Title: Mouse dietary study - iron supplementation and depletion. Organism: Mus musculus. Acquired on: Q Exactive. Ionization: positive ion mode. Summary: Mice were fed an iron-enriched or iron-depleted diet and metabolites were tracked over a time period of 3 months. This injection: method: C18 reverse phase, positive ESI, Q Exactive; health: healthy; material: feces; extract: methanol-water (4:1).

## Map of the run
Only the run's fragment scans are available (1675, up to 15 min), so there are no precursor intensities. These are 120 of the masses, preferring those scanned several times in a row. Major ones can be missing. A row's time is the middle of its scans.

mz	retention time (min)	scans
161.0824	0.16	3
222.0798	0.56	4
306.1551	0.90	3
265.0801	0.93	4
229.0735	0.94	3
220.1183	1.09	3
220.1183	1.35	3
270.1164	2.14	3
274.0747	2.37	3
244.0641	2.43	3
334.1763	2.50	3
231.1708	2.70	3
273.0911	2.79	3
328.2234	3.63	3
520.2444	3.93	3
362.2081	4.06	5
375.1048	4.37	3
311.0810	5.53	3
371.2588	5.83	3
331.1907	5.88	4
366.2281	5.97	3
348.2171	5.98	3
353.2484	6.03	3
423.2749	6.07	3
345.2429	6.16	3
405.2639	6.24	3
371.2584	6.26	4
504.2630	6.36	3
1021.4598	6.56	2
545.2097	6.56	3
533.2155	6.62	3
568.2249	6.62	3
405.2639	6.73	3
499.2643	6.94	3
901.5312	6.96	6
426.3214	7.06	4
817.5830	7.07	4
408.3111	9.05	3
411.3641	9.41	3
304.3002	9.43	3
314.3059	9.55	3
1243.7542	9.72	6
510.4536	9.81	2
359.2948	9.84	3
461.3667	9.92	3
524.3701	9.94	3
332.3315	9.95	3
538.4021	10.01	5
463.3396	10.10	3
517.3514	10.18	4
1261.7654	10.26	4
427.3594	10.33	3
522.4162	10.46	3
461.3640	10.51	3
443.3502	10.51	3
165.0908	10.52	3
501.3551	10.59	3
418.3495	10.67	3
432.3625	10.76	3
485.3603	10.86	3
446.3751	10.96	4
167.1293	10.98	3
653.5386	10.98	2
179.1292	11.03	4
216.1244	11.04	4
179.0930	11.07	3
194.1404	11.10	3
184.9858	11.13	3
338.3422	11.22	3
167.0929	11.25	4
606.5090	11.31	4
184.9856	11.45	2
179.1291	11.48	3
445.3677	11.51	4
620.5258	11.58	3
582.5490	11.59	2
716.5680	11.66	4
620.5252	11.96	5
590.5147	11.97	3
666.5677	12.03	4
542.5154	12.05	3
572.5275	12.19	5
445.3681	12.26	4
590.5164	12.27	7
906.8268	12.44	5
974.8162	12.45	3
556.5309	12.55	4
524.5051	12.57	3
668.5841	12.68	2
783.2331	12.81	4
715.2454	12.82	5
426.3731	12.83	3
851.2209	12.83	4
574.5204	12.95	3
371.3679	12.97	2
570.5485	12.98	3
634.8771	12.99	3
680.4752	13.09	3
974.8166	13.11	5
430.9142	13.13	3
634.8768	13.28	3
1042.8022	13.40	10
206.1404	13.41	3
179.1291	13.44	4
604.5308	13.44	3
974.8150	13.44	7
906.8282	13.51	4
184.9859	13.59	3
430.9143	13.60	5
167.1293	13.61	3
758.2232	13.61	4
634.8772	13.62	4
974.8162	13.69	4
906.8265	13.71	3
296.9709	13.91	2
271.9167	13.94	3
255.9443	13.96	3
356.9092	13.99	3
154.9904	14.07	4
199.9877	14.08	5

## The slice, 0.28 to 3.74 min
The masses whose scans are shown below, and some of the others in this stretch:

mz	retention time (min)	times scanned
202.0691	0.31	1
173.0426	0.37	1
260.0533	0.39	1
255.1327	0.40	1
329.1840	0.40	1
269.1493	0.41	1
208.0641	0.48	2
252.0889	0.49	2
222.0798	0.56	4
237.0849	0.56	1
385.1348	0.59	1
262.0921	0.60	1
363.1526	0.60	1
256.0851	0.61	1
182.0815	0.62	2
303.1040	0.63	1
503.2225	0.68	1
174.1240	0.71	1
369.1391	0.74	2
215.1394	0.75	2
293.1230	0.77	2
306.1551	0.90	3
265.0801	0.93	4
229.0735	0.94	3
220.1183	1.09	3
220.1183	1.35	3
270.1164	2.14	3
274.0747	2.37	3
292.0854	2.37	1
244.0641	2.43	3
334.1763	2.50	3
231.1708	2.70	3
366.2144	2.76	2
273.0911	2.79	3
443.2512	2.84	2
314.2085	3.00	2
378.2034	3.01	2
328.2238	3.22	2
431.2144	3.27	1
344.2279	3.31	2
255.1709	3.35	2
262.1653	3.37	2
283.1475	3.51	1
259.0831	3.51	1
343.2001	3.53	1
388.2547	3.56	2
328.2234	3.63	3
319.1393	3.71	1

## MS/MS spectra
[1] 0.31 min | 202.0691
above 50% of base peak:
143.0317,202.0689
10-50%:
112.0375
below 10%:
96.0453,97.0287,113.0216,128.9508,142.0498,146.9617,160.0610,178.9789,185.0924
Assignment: Ion C6H13NNaO5+, likely [M+Na]+ of C6H13NO5; structure open. Class: Organooxygen compounds.
Peaks: 112.0375 = C3H7NNaO2+ (loss of C3H6O3); 113.0216 = C3H6NaO3+ (loss of C3H7NO2); 142.0498 = C6H8NO3+; 143.0317 = C4H8NaO4+ (loss of C2H5NO); 160.0610 = C6H10NO4+; 202.0689 = C6H13NNaO5+ precursor

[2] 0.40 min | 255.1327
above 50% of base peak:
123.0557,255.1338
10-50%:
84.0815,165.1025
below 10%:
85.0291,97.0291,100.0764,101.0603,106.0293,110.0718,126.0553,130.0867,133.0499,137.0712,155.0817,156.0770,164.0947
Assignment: Ion formula probably C10H20N2NaO4+. This ion alone may not settle the call.
Peaks: 84.0815 = C5H10N+ (loss of C5H10NNaO4); 123.0557 = C6H7N2O+; 126.0553 = C6H8NO2+; 130.0867 = C6H12NO2+ (loss of C4H8NNaO2); 165.1025 = C9H13N2O+; 255.1338 = C10H20N2NaO4+ precursor

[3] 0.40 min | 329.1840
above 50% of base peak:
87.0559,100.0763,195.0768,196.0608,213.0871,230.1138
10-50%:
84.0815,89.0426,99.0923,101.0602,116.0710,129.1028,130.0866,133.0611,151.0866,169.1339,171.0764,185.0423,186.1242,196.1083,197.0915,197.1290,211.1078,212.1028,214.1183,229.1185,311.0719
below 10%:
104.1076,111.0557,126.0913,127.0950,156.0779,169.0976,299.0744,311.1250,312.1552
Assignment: Ion C14H25N4O5+, likely [M+H]+ of C14H24N4O5; structure open.
Peaks: 84.0815 = C5H10N+; 87.0559 = C3H7N2O+; 99.0923 = C5H11N2+; 100.0763 = C5H10NO+; 101.0602 = C5H9O2+; 104.1076 = C5H14NO+; 111.0557 = C5H7N2O+; 116.0710 = C5H10NO2+; 126.0913 = C7H12NO+; 129.1028 = C6H13N2O+; 130.0866 = C6H12NO2+ (loss of C8H13N3O3); 133.0611 = C4H9N2O3+ (loss of C10H16N2O2); 151.0866 = C8H11N2O+ (loss of C6H14N2O4); 156.0779 = C6H10N3O2+ (loss of C8H15NO3); 169.0976 = C8H13N2O2+ (loss of C6H12N2O3); 169.1339 = C9H17N2O+ (loss of C5H8N2O4); 171.0764 = C7H11N2O3+ (loss of C7H14N2O2); 186.1242 = C8H16N3O2+ (loss of C6H9NO3); 195.0768 = C9H11N2O3+ (loss of C5H14N2O2); 196.0608 = C9H10NO4+ (loss of C5H15N3O); 196.1083 = C9H14N3O2+ (loss of C5H11NO3); 197.1290 = C10H17N2O2+ (loss of C4H8N2O3); 211.1078 = C10H15N2O3+ (loss of C4H10N2O2); 212.1028 = C9H14N3O3+ (loss of C5H11NO2); 213.0871 = C9H13N2O4+ (loss of C5H12N2O); 214.1183 = C9H16N3O3+ (loss of C5H9NO2); 229.1185 = C10H17N2O4+ (loss of C4H8N2O); 230.1138 = C9H16N3O4+ (loss of C5H9NO); 312.1552 = C14H22N3O5+ (loss of NH3)
Possible structures for C14H24N4O5 [M+H]+ (probability): Val-Asn-Pro, CC(C)C(N)C(=O)NC(CC(N)=O)C(=O)N1CCCC1C(=O)O: 0.15; NCCCCC(=O)NC(CC(N)=O)C(=O)N1CCCC1C(=O)O (in silico): 0.08; not listed: 0.77

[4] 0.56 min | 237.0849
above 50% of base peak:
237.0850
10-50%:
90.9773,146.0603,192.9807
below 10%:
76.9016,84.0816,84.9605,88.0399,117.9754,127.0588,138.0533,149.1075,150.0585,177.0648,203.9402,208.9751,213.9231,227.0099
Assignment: Ion formula probably C9H14N2NaO4+. This spectrum alone may not be enough to confirm it.

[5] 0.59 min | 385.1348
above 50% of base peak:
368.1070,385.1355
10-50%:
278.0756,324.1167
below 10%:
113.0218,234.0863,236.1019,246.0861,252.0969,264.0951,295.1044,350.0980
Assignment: Formula candidates: C13H22N4NaO8+, score 0.19.

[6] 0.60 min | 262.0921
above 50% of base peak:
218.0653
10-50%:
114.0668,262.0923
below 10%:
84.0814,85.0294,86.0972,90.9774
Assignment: Likely Dihydrobiopterin, CC(O)C(O)C1=Nc2c([nH]c(N)nc2=O)NC1 (C9H13N5O3, [M+Na]+).
Peaks: 84.0814 = C5H10N+ (loss of C4H3N4NaO3); 114.0668 = C4H8N3O+ (loss of C5H5N2NaO2); 218.0653 = C7H9N5NaO2+ (loss of C2H4O); 262.0923 = C9H13N5NaO3+ precursor
Possible structures for C9H13N5O3 [M+Na]+ (probability): Dihydrobiopterin, CC(O)C(O)C1=Nc2c([nH]c(N)nc2=O)NC1: 0.74; not listed: 0.26

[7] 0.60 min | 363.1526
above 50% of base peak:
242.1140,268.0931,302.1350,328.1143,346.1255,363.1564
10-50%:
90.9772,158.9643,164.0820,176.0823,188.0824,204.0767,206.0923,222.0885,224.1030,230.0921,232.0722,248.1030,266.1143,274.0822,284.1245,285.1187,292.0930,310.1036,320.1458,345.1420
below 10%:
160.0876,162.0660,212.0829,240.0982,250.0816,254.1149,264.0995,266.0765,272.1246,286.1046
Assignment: Losses from the precursor: NH3 to 346.1255, H2O to 345.1420.

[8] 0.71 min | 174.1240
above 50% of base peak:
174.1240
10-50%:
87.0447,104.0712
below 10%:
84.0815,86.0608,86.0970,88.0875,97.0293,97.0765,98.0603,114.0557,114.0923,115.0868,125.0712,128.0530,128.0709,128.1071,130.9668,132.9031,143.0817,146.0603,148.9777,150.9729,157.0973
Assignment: Ion C7H16N3O2+, likely [M+H]+ of C7H15N3O2; structure open. Class: Carboxylic acids and derivatives.
Peaks: 86.0608 = C4H8NO+ (loss of C3H8N2O); 87.0447 = C4H7O2+ (loss of C3H9N3); 88.0875 = C3H10N3+ (loss of C4H6O2); 104.0712 = C4H10NO2+ (loss of C3H6N2); 115.0868 = C5H11N2O+ (loss of C2H5NO); 125.0712 = C6H9N2O+; 128.0709 = C6H10NO2+ (loss of CH6N2); 143.0817 = C6H11N2O2+ (loss of CH5N); 157.0973 = C7H13N2O2+ (loss of NH3); 174.1240 = C7H16N3O2+ precursor
Possible structures for C7H15N3O2 [M+H]+ (probability): CN=C(NC)NCCCC(=O)O (in silico): 0.23; not listed: 0.77

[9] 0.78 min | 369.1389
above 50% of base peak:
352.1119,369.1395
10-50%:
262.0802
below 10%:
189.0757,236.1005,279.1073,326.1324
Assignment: Formula candidates: C13H22N4NaO7+, score 0.63. The first would be C13H22N4O7 as [M+Na]+. Under C13H22N4NaO7+: fragment formulas: 352.1119 C13H19N3NaO7+, 262.0802 C10H13N3NaO4+, 236.1005 C9H15N3NaO3+. Losses from the precursor: NH3 to 352.1119.

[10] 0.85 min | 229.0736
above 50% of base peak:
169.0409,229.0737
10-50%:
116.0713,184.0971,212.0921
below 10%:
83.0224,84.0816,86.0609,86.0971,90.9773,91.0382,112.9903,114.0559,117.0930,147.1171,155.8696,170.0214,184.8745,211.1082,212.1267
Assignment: Small ions: 116.0713 C5H10NO2+, 84.0816 C5H10N+.

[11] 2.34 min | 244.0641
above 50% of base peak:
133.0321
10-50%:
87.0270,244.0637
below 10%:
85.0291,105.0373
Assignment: Ion C10H14NO4S+; neutral C10H13NO4S, RDBE 5; structure open.
Peaks: 87.0270 = C4H7S+ (loss of C6H7NO4); 133.0321 = C5H9O2S+ (loss of C5H5NO2); 244.0637 = C10H14NO4S+ precursor

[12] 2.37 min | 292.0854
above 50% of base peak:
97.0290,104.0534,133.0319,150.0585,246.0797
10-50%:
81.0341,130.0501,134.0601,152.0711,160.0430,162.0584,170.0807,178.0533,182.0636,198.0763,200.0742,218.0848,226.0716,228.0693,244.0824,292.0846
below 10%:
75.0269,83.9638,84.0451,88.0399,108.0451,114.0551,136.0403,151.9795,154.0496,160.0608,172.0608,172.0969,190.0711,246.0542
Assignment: Ion C11H18NO6S+, likely [M+H]+ of C11H17NO6S; structure open. Class: Carboxylic acids and derivatives.
Peaks: 75.0269 = C3H7S+; 81.0341 = C5H5O+; 84.0451 = C4H6NO+; 88.0399 = C3H6NO2+; 97.0290 = C5H5O2+ (loss of C6H13NO4S); 104.0534 = C4H10NS+ (loss of C7H8O6); 108.0451 = C6H6NO+ (loss of C5H12O5S); 130.0501 = C5H8NO3+ (loss of C6H10O3S); 133.0319 = C5H9O2S+ (loss of C6H9NO4); 134.0601 = C8H8NO+; 136.0403 = C7H6NO2+; 150.0585 = C5H12NO2S+ (loss of C6H6O4); 152.0711 = C8H10NO2+ (loss of C3H8O4S); 154.0496 = C7H8NO3+ (loss of C4H10O3S); 160.0430 = C6H10NO2S+ (loss of C5H8O4); 160.0608 = C6H10NO4+ (loss of C5H8O2S); 162.0584 = C6H12NO2S+ (loss of C5H6O4); 170.0807 = C8H12NO3+ (loss of C3H6O3S); 172.0608 = C7H10NO4+ (loss of C4H8O2S); 172.0969 = C8H14NO3+ (loss of C3H4O3S); 178.0533 = C6H12NO3S+ (loss of C5H6O3); 182.0636 = C9H12NOS+ (loss of C2H6O5); 190.0711 = C7H12NO5+ (loss of C4H6OS); 198.0763 = C9H12NO4+ (loss of C2H6O2S); 200.0742 = C9H14NO2S+ (loss of C2H4O4); 218.0848 = C9H16NO3S+ (loss of C2H2O3); 226.0716 = C10H12NO5+; 228.0693 = C10H14NO3S+ (loss of CH2O2 + H2O); 244.0824 = C10H14NO6+ (loss of CH4S); 246.0797 = C10H16NO4S+ (loss of CH2O2); 292.0846 = C11H18NO6S+ precursor
Possible structures for C11H17NO6S [M+H]+ (probability): CSCCC(NC(=O)C(=O)CCCC(=O)O)C(=O)O (in silico): 0.10; CSCCC(NC(=O)CCCC(=O)C(=O)O)C(=O)O (in silico): 0.08; not listed: 0.82

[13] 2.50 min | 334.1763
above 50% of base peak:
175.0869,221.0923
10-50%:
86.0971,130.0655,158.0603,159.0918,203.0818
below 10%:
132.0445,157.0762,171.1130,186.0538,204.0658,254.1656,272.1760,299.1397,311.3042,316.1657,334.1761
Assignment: Ion C17H24N3O4+, likely [M+H]+ of C17H23N3O4; structure open. Class: Carboxylic acids and derivatives.
Peaks: 86.0971 = C5H12N+; 130.0655 = C9H8N+; 157.0762 = C10H9N2+ (loss of C7H15NO4); 158.0603 = C10H8NO+ (loss of C7H16N2O3); 159.0918 = C10H11N2+ (loss of C7H13NO4); 175.0869 = C10H11N2O+ (loss of C7H13NO3); 203.0818 = C11H11N2O2+ (loss of C6H13NO2); 204.0658 = C11H10NO3+ (loss of C6H14N2O); 221.0923 = C11H13N2O3+ (loss of C6H11NO); 334.1761 = C17H24N3O4+ precursor
Possible structures for C17H23N3O4 [M+H]+ (probability): CC(C)CC(N)C(=O)NC(CC1C(=O)Nc2ccccc21)C(=O)O (in silico): 0.11; not listed: 0.89

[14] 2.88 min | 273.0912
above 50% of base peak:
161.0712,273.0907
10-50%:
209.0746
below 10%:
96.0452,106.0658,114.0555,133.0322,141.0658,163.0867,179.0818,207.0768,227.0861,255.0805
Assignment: Ion C11H17N2O4S+, likely [M+H]+ of C11H16N2O4S; structure open. Class: Carboxylic acids and derivatives.
Peaks: 106.0658 = C7H8N+ (loss of C4H9NO4S); 133.0322 = C5H9O2S+ (loss of C6H8N2O2); 161.0712 = C9H9N2O+; 163.0867 = C9H11N2O+ (loss of C2H6O3S); 179.0818 = C9H11N2O2+ (loss of C2H6O2S); 209.0746 = C10H13N2OS+ (loss of CH2O2 + H2O); 255.0805 = C11H15N2O3S+ (loss of H2O); 273.0907 = C11H17N2O4S+ precursor

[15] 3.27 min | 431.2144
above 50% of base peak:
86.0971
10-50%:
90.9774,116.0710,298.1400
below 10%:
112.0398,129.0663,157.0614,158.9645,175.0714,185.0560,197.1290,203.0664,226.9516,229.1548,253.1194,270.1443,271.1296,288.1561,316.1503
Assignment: Ion C18H31N4O8+, likely [M+H]+ of C18H30N4O8; structure open. Class: Polypeptides.
Peaks: 86.0971 = C5H12N+; 112.0398 = C5H6NO2+; 116.0710 = C5H10NO2+; 185.0560 = C7H9N2O4+; 203.0664 = C7H11N2O5+; 229.1548 = C11H21N2O3+; 270.1443 = C12H20N3O4+ (loss of C6H11NO4); 298.1400 = C13H20N3O5+ (loss of C5H11NO3)
Possible structures for C18H30N4O8 [M+H]+ (probability): CC(C)CC(NC(=O)C(CO)NC(=O)C(N)CC(=O)O)C(=O)N1CCCC1C(=O)O (in silico): 0.05; CCC(C)C(NC(=O)C(CO)NC(=O)C(N)CC(=O)O)C(=O)N1CCCC1C(=O)O (in silico): 0.05; CC(C)CC(NC(=O)C(CC(=O)O)NC(=O)C(N)CO)C(=O)N1CCCC1C(=O)O (in silico): 0.04; not listed: 0.86

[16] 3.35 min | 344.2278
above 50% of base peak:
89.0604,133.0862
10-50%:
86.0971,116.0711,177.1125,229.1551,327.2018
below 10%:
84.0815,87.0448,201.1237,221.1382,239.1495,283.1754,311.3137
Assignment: The ion is C14H34NO8+. Class: Organooxygen compounds.
Peaks: 89.0604 = C4H9O2+; 133.0862 = C6H13O3+; 177.1125 = C8H17O4+; 239.1495 = C10H23O6+ (loss of C4H11NO2); 327.2018 = C14H31O8+ (loss of NH3)

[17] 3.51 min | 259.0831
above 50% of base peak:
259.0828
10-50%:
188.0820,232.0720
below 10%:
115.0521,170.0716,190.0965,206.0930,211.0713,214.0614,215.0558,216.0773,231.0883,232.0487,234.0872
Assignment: Ion C12H11N4O3+, likely [M+H]+ of C12H10N4O3; structure open. Class: Pteridines and derivatives.
Peaks: 170.0716 = C10H8N3+ (loss of C2H3NO3); 188.0820 = C10H10N3O+ (loss of C2HNO2); 214.0614 = C11H8N3O2+ (loss of CH3NO); 216.0773 = C11H10N3O2+ (loss of HNCO); 231.0883 = C11H11N4O2+ (loss of CO); 232.0720 = C11H10N3O3+ (loss of HCN); 259.0828 = C12H11N4O3+ precursor
Possible structures for C12H10N4O3 [M+H]+ (probability): 8-methoxy-7-methyl-1H-benzo[g]pteridine-2,4-dione, COc1cc2nc3[nH]c(=O)[nH]c(=O)c3nc2cc1C: 0.10; 11-hydroxylumichrome, Cc1cc2nc3[nH]c(=O)[nH]c(=O)c3nc2cc1CO: 0.07; not listed: 0.83

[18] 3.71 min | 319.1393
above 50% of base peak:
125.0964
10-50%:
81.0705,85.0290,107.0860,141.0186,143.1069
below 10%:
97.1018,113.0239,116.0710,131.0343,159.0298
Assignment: The ion is C14H23O8+.
Peaks: 81.0705 = C6H9+; 85.0290 = C4H5O2+; 107.0860 = C8H11+; 113.0239 = C5H5O3+; 125.0964 = C8H13O+ (loss of C6H10O7); 131.0343 = C5H7O4+ (loss of C9H16O4); 141.0186 = C6H5O4+ (loss of C8H18O4); 143.1069 = C8H15O2+ (loss of C6H8O6); 159.0298 = C6H7O5+ (loss of C8H16O3)

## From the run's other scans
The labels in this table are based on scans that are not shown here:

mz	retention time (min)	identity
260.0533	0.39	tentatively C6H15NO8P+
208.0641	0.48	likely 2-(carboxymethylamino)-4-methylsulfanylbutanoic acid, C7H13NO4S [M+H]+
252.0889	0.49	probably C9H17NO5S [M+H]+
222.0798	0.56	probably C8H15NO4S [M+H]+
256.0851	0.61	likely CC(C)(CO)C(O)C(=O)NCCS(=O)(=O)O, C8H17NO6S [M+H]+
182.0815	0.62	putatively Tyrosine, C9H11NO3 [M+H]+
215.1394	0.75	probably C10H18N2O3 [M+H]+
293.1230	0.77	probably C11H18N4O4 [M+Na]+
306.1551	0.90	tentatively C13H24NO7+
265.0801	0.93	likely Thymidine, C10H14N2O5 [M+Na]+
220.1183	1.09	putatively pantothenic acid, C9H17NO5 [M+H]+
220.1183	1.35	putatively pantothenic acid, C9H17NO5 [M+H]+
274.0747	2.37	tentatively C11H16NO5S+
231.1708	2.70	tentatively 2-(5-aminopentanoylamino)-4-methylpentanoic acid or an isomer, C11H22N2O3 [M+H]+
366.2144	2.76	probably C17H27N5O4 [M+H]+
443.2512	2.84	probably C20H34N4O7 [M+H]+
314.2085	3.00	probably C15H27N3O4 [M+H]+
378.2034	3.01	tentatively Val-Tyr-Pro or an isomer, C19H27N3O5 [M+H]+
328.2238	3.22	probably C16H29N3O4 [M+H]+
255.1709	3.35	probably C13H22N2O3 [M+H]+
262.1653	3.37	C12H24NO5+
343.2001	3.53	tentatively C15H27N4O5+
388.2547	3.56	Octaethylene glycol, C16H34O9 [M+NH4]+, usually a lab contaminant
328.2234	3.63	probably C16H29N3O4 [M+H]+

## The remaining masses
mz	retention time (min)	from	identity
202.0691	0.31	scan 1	probably C6H13NO5 [M+Na]+
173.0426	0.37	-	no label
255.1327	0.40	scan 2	tentatively C10H20N2NaO4+
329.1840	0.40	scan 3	probably C14H24N4O5 [M+H]+
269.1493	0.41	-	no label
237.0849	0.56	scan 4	tentatively C9H14N2NaO4+
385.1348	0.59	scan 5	no label
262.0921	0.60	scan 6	likely Dihydrobiopterin, C9H13N5O3 [M+Na]+
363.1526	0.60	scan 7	no label
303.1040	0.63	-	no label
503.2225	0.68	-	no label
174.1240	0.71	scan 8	probably C7H15N3O2 [M+H]+
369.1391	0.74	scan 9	no label
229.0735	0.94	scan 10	no label
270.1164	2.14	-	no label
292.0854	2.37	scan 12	probably C11H17NO6S [M+H]+
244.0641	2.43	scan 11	C10H14NO4S+
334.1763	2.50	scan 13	probably C17H23N3O4 [M+H]+
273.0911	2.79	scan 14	probably C11H16N2O4S [M+H]+
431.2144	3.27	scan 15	probably C18H30N4O8 [M+H]+
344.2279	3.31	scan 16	C14H34NO8+
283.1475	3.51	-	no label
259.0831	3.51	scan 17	probably C12H10N4O3 [M+H]+
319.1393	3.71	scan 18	C14H23O8+